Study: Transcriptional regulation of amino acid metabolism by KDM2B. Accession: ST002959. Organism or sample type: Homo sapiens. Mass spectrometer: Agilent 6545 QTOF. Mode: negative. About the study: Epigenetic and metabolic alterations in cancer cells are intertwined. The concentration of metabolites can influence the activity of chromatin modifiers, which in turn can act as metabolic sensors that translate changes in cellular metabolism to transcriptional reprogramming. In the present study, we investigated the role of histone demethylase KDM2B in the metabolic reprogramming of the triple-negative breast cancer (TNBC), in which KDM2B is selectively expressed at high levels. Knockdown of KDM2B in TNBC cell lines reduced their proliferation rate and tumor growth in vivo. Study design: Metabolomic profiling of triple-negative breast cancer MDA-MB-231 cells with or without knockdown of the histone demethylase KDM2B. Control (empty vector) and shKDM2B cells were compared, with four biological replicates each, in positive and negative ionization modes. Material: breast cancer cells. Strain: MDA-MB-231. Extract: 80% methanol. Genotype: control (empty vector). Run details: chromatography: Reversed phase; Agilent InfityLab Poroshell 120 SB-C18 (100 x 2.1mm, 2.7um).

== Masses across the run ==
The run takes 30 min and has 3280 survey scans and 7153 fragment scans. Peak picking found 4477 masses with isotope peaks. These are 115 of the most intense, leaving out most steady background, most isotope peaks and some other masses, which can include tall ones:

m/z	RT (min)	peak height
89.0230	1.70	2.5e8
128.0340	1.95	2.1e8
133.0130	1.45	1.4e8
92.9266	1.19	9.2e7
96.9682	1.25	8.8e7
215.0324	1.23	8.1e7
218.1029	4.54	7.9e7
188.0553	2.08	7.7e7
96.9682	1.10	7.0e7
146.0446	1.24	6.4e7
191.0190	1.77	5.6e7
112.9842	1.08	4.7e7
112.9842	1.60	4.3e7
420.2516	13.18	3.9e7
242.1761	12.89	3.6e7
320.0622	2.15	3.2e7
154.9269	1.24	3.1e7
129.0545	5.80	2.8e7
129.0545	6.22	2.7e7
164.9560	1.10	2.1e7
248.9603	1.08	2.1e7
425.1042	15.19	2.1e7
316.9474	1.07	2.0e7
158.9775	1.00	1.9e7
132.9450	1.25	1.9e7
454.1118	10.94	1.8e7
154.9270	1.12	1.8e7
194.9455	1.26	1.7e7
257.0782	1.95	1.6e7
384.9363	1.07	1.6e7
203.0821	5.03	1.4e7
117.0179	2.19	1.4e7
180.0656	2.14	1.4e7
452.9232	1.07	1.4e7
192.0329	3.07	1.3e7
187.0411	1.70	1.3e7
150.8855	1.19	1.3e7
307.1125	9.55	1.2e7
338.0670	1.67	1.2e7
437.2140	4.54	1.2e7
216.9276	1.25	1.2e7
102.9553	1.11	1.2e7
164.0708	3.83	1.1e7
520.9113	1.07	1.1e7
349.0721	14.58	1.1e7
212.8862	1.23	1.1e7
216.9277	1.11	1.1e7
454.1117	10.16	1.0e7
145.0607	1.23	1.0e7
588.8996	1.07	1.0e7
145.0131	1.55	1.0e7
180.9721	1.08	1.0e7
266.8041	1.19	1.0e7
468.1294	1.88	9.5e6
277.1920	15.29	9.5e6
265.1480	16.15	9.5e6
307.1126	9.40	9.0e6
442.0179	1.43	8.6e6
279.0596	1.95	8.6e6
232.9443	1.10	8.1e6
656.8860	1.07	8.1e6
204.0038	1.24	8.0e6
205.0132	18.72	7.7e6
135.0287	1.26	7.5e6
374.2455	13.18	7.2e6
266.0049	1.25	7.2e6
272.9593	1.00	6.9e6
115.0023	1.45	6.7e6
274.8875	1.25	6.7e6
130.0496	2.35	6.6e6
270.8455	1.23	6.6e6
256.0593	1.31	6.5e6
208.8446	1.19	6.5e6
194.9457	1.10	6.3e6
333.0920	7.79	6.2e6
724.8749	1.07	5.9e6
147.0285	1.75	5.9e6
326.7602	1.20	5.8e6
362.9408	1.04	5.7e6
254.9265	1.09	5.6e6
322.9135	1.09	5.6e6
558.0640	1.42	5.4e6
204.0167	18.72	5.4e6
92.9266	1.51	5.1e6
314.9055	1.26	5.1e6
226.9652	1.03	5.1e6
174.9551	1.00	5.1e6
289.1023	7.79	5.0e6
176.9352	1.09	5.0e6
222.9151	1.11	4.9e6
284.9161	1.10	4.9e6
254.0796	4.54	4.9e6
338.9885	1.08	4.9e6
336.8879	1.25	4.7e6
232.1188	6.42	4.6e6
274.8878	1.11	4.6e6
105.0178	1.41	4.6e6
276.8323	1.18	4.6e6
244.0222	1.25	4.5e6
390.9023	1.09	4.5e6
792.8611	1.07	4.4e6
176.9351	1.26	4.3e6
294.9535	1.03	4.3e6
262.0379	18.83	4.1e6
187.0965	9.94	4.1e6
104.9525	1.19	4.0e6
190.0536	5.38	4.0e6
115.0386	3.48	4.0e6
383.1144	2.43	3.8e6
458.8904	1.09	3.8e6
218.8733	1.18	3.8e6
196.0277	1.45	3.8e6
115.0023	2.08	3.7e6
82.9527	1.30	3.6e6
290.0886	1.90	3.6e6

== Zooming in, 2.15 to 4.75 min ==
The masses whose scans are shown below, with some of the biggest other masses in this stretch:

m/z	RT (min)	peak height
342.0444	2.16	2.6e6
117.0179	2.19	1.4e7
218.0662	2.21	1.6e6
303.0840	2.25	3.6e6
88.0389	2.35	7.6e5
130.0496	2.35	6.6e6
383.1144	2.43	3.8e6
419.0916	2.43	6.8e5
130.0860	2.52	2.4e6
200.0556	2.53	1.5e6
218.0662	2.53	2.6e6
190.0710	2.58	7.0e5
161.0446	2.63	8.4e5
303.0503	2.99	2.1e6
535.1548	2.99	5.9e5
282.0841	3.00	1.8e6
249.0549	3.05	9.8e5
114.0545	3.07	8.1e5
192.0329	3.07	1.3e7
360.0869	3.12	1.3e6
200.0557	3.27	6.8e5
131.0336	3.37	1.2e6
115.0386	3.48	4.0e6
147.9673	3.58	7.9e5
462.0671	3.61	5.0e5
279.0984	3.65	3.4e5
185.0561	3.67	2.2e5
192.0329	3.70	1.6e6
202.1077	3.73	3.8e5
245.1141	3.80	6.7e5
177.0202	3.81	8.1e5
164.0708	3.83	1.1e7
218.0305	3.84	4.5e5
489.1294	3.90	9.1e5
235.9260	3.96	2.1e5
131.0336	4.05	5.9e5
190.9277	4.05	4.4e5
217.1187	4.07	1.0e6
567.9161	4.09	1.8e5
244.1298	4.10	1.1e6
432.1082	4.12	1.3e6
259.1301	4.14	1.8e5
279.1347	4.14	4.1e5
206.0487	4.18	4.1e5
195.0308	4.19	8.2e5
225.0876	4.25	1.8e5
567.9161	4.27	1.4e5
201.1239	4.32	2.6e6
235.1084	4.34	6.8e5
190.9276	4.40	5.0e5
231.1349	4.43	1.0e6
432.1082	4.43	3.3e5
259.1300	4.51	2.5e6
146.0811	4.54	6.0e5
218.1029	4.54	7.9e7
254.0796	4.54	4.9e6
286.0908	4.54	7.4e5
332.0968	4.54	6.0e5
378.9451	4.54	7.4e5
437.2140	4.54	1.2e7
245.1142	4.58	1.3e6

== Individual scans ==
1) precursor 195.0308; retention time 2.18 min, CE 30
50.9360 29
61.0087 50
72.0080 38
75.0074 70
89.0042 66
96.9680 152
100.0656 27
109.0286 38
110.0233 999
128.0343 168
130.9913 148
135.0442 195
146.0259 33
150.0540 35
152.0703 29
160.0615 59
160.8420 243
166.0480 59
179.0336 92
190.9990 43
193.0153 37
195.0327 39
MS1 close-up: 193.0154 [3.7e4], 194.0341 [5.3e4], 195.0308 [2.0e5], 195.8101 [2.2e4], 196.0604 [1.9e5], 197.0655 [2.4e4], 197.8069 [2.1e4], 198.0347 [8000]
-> Unassigned.

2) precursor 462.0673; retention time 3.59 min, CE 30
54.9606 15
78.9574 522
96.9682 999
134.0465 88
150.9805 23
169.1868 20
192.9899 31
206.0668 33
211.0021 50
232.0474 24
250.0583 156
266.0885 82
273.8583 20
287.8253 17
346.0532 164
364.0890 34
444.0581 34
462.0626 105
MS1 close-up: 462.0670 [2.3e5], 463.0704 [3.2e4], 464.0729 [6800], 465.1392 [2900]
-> [M-H]- of C14H18N5O11P: N(6)-(1,2-dicarboxyethyl)-AMP, O=C(O)CC(Nc1ncnc2c1ncn2C1OC(COP(=O)(O)O)C(O)C1O)C(=O)O. Likely class: Purine nucleotides.
Assigned peaks:
  462.0626 = C14H17N5O11P- precursor
  346.0532 = C10H13N5O7P- (piece *Nc1ncnc2c1ncn2C1OC(COP(=O)(O)O)C(O)C1O)
  250.0583 = C7H13N3O5P-
  134.0465 = C5H4N5- deprotonated adenine
  96.9682 = H2O4P- dihydrogen phosphate
Chance of each structure for C14H18N5O11P [M-H]-:
  N(6)-(1,2-dicarboxyethyl)-AMP, O=C(O)CC(Nc1ncnc2c1ncn2C1OC(COP(=O)(O)O)C(O)C1O)C(=O)O, p=0.93
  other, p=0.07

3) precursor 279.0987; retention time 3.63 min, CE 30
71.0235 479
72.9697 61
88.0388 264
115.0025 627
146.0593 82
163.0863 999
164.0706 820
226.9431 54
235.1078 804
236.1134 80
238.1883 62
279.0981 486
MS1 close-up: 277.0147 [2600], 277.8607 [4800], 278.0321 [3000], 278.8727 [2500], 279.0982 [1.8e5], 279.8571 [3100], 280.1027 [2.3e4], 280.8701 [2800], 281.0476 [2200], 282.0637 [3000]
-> Ion formula C13H15N2O5-; adduct and structure open.
Assigned peaks:
  279.0981 = C13H15N2O5- precursor
  164.0706 = C9H10NO2-
  163.0863 = C9H11N2O-
  146.0593 = C9H8NO-
  115.0025 = C4H3O4-
  88.0388 = C3H6NO2-

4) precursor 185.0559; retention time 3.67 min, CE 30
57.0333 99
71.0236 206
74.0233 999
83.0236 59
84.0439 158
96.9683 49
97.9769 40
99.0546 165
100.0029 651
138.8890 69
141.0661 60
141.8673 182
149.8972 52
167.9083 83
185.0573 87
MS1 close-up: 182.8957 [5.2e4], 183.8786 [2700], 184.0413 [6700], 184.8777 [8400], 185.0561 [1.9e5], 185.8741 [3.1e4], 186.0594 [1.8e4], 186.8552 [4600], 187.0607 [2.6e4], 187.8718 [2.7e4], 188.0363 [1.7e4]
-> Losses from the precursor: C3H2O3 to 99.0546.

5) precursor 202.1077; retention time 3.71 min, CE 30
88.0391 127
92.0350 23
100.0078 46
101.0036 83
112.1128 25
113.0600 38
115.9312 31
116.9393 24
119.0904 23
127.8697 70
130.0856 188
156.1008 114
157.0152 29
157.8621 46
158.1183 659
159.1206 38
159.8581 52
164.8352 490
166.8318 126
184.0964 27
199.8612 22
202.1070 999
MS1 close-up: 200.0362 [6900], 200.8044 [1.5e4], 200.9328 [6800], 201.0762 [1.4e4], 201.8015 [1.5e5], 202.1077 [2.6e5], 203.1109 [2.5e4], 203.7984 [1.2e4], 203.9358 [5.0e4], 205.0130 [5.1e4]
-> Ion formula C9H16NO4-; adduct and structure open. Likely class: Carboxylic acids and derivatives.
Assigned peaks:
  202.1070 = C9H16NO4- precursor
  184.0964 = C9H14NO3- (loss of H2O)
  158.1183 = C8H16NO2- (loss of CO2)
  156.1008 = C8H14NO2- (loss of CH2O2)
  130.0856 = C6H12NO2- (loss of C3H4O2)
  113.0600 = C6H9O2- (loss of C3H7NO2)
  88.0391 = C3H6NO2-

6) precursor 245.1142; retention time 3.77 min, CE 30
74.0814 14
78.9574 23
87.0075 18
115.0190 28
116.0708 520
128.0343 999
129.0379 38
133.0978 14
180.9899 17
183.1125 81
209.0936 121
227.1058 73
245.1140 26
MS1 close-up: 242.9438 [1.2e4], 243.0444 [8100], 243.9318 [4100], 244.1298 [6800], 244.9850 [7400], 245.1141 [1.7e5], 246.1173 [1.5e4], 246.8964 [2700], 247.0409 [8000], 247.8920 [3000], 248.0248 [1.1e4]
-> Ion formula C10H17N2O5-; adduct and structure open. Likely class: Carboxylic acids and derivatives.
Assigned peaks:
  245.1140 = C10H17N2O5- precursor
  183.1125 = C9H15N2O2- (loss of CH2O3)
  128.0343 = C5H6NO3-
  116.0708 = C5H10NO2-

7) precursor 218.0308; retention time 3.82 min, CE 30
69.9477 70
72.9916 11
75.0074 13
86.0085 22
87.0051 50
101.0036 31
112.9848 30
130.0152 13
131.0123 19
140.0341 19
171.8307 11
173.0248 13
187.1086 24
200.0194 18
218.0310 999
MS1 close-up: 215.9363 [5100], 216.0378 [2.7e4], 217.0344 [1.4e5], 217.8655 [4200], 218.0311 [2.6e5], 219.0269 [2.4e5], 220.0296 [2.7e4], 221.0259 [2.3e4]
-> Losses from the precursor: H2O to 200.0194.

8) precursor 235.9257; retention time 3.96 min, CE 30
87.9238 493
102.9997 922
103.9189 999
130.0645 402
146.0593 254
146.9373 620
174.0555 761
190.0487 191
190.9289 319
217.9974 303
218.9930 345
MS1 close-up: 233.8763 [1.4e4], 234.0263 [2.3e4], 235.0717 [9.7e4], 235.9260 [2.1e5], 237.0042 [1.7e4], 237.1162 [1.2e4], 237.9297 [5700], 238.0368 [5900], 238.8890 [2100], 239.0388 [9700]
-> Likely inorganic or metal-containing ion. This scan alone may not settle the call.

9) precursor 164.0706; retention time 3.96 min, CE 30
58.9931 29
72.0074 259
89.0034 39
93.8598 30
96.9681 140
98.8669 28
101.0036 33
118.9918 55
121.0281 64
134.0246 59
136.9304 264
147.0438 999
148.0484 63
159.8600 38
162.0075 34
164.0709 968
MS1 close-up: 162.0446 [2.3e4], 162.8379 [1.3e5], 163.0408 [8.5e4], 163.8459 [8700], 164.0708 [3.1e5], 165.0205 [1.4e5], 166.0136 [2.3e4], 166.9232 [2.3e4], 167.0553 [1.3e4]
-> Likely formula C9H11NO2 ([M-H]-, ion C9H10NO2-).
Assigned peaks:
  164.0709 = C9H10NO2- precursor
  147.0438 = C9H7O2- (loss of NH3)
  134.0246 = C7H4NO2- (loss of C2H6)
  121.0281 = C7H5O2- (loss of C2H5N)
Chance of each structure for C9H11NO2 [M-H]-:
  Phenylalanine, NC(Cc1ccccc1)C(=O)O, p=0.28
  other, p=0.72

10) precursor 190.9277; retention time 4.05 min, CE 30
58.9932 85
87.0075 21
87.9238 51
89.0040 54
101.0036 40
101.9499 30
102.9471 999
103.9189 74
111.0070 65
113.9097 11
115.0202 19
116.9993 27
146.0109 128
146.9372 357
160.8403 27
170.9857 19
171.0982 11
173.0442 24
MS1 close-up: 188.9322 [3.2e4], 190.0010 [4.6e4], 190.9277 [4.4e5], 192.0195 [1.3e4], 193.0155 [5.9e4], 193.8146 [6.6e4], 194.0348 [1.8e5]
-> Likely inorganic or metal-containing ion.

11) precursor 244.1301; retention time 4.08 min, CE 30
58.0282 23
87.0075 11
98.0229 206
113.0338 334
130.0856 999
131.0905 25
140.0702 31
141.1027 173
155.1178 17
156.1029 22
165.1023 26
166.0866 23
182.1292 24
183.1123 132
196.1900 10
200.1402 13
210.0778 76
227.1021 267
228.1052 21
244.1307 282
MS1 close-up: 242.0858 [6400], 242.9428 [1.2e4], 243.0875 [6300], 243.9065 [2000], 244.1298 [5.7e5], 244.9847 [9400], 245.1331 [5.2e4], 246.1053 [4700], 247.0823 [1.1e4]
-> Ion formula C10H18N3O4-; adduct and structure open.
Assigned peaks:
  244.1307 = C10H18N3O4- precursor
  227.1021 = C10H15N2O4- (loss of NH3)
  183.1123 = C9H15N2O2- (loss of CH3NO2)
  141.1027 = C7H13N2O-
  130.0856 = C6H12NO2-
  113.0338 = C4H5N2O2-
  98.0229 = C4H4NO2-

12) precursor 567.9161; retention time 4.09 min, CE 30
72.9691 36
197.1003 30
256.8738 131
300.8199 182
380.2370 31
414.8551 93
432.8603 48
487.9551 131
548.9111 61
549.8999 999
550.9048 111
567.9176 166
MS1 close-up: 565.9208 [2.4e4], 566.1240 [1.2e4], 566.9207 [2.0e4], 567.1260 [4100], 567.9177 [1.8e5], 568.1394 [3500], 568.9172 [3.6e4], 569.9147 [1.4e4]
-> Likely inorganic or metal-containing ion.

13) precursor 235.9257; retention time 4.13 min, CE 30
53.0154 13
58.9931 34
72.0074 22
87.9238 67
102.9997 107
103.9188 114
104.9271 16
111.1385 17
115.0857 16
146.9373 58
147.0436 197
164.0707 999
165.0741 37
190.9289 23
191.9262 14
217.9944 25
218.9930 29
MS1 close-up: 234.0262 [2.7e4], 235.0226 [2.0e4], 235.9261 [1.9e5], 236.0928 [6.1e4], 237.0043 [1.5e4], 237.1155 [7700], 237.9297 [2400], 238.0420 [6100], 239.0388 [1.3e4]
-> Likely inorganic or metal-containing ion. This scan alone may not settle the call.

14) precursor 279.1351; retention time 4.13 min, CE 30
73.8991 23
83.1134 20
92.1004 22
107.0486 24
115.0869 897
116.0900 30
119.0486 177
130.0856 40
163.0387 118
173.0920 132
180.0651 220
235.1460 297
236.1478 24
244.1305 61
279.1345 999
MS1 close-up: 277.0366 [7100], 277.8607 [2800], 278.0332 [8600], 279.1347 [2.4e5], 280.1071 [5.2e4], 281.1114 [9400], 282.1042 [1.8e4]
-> [M-H]-, C14H20N2O4, c1cc(O)ccc1CC(NC(=O)C(N)C(C)C)C(=O)O, Val-Tyr [level 2]. Class: Carboxylic acids and derivatives.
Assigned peaks:
  279.1345 = C14H19N2O4- precursor
  180.0651 = C9H10NO3- (piece *NC(Cc1ccc(O)cc1)C(=O)O)
  173.0920 = C7H13N2O3- (piece *C(NC(=O)C(N)C(C)C)C(=O)O)
  163.0387 = C9H7O3- (piece *C(Cc1ccc(O)cc1)C(=O)O)
  119.0486 = C8H7O-
  115.0869 = C5H11N2O- (piece *NC(=O)C(N)C(C)C)
  107.0486 = C7H7O- (piece *Cc1ccc(O)cc1)

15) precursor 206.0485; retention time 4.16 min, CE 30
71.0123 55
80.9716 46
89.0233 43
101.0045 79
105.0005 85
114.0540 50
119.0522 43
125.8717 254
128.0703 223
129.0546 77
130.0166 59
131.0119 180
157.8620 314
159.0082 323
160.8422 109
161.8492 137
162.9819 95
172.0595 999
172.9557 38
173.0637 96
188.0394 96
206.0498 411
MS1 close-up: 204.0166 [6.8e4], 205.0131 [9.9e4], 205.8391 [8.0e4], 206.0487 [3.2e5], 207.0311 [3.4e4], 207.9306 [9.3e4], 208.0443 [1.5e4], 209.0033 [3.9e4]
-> Losses from the precursor: H2S to 172.0595.

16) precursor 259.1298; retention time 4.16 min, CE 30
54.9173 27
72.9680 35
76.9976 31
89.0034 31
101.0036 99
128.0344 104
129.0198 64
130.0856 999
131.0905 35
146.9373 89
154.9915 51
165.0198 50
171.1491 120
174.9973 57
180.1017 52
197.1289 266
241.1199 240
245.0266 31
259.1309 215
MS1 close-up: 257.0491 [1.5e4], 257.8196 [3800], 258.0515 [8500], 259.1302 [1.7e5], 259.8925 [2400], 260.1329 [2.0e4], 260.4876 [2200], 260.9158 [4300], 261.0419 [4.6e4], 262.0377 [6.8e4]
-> [M-H]- of C11H20N2O5; a weak lead is Leu-Glu, CC(C)CC(N)C(=O)NC(CCC(=O)O)C(=O)O or something close to it. Likely class: Carboxylic acids and derivatives. This scan alone may not settle the call.
Assigned peaks:
  197.1289 = C10H17N2O2- (loss of CH2O3)
  180.1017 = C10H14NO2- (loss of CH5NO3)
  171.1491 = C9H19N2O- (loss of C2O4)
  130.0856 = C6H12NO2-
  128.0344 = C5H6NO3-
Chance of each structure for C11H20N2O5 [M-H]-:
  Leu-Glu, CC(C)CC(N)C(=O)NC(CCC(=O)O)C(=O)O, p=0.09
  Isoleucylglutamate, CCC(C)C(N)C(=O)NC(CCC(=O)O)C(=O)O, p=0.06
  other, p=0.85

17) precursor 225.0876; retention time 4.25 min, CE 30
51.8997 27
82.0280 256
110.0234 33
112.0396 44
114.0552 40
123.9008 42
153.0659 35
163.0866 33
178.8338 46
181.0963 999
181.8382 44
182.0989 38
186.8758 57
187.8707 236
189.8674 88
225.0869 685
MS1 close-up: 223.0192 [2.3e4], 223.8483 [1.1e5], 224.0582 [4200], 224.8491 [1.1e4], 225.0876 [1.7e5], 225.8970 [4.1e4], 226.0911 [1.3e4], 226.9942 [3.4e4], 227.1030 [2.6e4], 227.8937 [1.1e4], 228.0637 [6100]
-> Losses from the precursor: CO2 to 181.0963. Ranked ion formulas (unconfirmed): C10H13N2O4-, score 0.51. If right, neutral C10H14N2O4, [M-H]-. Under C10H13N2O4-: assigned ions: 181.0963 C9H13N2O2-, 114.0552 C5H8NO2-, 112.0396 C5H6NO2-.

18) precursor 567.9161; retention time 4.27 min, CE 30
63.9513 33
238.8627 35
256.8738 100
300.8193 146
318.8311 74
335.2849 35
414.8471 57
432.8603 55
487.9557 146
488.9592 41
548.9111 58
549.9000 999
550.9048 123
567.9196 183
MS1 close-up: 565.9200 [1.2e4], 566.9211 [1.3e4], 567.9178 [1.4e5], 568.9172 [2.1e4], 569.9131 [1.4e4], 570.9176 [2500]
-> Likely inorganic or metal-containing ion.

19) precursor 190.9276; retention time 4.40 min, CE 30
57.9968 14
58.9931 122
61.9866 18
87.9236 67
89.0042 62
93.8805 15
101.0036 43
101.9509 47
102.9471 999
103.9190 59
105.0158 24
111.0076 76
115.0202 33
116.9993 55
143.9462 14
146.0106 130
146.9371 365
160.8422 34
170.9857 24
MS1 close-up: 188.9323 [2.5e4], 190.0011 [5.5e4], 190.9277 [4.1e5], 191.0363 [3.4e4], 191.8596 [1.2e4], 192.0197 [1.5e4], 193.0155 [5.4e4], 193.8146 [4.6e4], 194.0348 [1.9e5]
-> Likely inorganic or metal-containing ion.

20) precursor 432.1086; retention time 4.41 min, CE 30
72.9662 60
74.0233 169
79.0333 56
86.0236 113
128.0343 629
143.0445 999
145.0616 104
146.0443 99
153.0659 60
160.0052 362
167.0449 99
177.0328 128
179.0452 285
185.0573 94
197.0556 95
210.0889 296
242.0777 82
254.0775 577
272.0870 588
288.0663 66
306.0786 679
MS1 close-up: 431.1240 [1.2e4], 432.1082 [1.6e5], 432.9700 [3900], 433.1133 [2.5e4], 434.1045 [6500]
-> Likely formula C16H23N3O9S ([M-H]-, ion C16H22N3O9S-). Likely class: Carboxylic acids and derivatives.
Assigned peaks:
  306.0786 = C15H16NO4S-
  272.0870 = C10H14N3O6-
  254.0775 = C12H14O6-•
  210.0889 = C11H14O4-•
  197.0556 = C8H9N2O4-
  179.0452 = C8H7N2O3-
  167.0449 = C7H7N2O3-
  160.0052 = C5H6NO3S-
  153.0659 = C7H9N2O2-
  146.0443 = C5H8NO4-
  145.0616 = C5H9N2O3-
  143.0445 = C5H7N2O3-
  128.0343 = C5H6NO3-
  86.0236 = C3H4NO2-
  74.0233 = C2H4NO2-

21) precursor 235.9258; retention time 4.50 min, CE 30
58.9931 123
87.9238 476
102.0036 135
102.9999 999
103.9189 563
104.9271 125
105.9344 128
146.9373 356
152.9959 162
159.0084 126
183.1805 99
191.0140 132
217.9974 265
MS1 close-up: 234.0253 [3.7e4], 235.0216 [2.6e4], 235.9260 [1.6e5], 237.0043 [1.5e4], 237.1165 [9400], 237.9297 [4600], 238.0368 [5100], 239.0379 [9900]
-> Likely iron adduct ion: FeC4H4O8-.

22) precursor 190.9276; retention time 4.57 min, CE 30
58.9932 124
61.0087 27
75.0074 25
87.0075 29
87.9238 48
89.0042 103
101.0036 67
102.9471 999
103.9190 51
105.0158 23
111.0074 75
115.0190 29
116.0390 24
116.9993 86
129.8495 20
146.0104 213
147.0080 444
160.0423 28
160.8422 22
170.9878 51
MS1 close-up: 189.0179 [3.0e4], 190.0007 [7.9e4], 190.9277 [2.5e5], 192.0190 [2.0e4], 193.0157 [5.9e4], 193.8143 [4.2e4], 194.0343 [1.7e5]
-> Likely inorganic or metal-containing ion. This scan alone may not settle the call.

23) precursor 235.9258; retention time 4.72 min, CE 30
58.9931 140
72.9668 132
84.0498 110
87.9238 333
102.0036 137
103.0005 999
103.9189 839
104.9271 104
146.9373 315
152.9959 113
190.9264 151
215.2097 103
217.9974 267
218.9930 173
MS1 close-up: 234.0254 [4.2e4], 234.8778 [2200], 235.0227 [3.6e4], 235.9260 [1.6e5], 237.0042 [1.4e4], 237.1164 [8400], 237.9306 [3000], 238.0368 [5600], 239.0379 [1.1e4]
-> Likely inorganic or metal-containing ion.

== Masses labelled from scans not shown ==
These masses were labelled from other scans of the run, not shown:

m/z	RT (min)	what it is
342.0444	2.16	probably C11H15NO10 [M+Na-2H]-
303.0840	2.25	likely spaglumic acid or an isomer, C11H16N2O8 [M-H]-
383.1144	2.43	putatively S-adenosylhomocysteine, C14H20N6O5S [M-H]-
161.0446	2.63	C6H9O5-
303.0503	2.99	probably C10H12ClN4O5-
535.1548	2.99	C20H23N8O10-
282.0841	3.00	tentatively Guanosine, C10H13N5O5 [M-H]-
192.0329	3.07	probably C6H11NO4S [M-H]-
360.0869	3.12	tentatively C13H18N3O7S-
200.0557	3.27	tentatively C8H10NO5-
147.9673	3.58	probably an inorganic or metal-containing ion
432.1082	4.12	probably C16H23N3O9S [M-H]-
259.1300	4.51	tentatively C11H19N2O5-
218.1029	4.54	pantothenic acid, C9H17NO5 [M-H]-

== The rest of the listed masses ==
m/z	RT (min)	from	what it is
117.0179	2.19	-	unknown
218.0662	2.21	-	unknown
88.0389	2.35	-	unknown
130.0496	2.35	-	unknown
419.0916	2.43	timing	probably [M+Cl]- of the molecule that gives 383.1144 (putatively S-adenosylhomocysteine)
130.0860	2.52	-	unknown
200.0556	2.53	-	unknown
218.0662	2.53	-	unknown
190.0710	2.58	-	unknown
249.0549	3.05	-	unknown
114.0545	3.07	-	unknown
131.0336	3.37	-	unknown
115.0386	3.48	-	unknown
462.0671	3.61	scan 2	N(6)-(1,2-dicarboxyethyl)-AMP, C14H18N5O11P [M-H]-
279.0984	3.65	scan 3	C13H15N2O5-
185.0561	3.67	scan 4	unknown
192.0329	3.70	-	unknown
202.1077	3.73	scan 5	C9H16NO4-
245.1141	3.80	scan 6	C10H17N2O5-
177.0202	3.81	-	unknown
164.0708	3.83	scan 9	probably C9H11NO2 [M-H]-
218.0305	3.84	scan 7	unknown
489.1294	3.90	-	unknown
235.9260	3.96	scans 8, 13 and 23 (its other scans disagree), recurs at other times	probably an inorganic or metal-containing ion (perhaps background, or a peak's tail)
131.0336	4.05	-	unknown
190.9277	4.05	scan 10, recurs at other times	probably an inorganic or metal-containing ion (perhaps background, or a peak's tail)
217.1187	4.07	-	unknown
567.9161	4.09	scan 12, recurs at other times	probably an inorganic or metal-containing ion (perhaps background, or a peak's tail)
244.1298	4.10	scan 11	C10H18N3O4-
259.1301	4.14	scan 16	tentatively Leu-Glu or an isomer, C11H20N2O5 [M-H]-
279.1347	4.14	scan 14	putatively Val-Tyr, C14H20N2O4 [M-H]-
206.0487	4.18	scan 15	unknown
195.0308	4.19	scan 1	unknown
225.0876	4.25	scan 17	unknown
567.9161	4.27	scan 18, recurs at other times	probably an inorganic or metal-containing ion (perhaps background, or a peak's tail)
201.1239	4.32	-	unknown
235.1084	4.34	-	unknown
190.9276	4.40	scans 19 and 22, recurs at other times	probably an inorganic or metal-containing ion (perhaps background, or a peak's tail)
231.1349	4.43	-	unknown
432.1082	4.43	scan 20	probably C16H23N3O9S [M-H]-
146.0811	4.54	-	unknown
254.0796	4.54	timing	probably [M+Cl]- of the molecule that gives 218.1029 (pantothenic acid)
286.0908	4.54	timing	probably [M-H+HCOONa]- of the molecule that gives 218.1029 (pantothenic acid)
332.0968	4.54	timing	probably [M+CF3COO]- of the molecule that gives 218.1029 (pantothenic acid)
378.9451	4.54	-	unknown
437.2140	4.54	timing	probably [2M-H]- of the molecule that gives 218.1029 (pantothenic acid)
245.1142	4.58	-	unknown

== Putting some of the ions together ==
- At 2.43 min, 2 masses probably come from one molecule, putatively S-adenosylhomocysteine (C14H20N6O5S): 383.1144 [M-H]- and 419.0916 [M+Cl]-.
- At 4.54 min, 5 masses probably come from one molecule, pantothenic acid (C9H17NO5): 218.1029 [M-H]-, 254.0796 [M+Cl]-, 286.0908 [M-H+HCOONa]-, 332.0968 [M+CF3COO]- and 437.2140 [2M-H]-.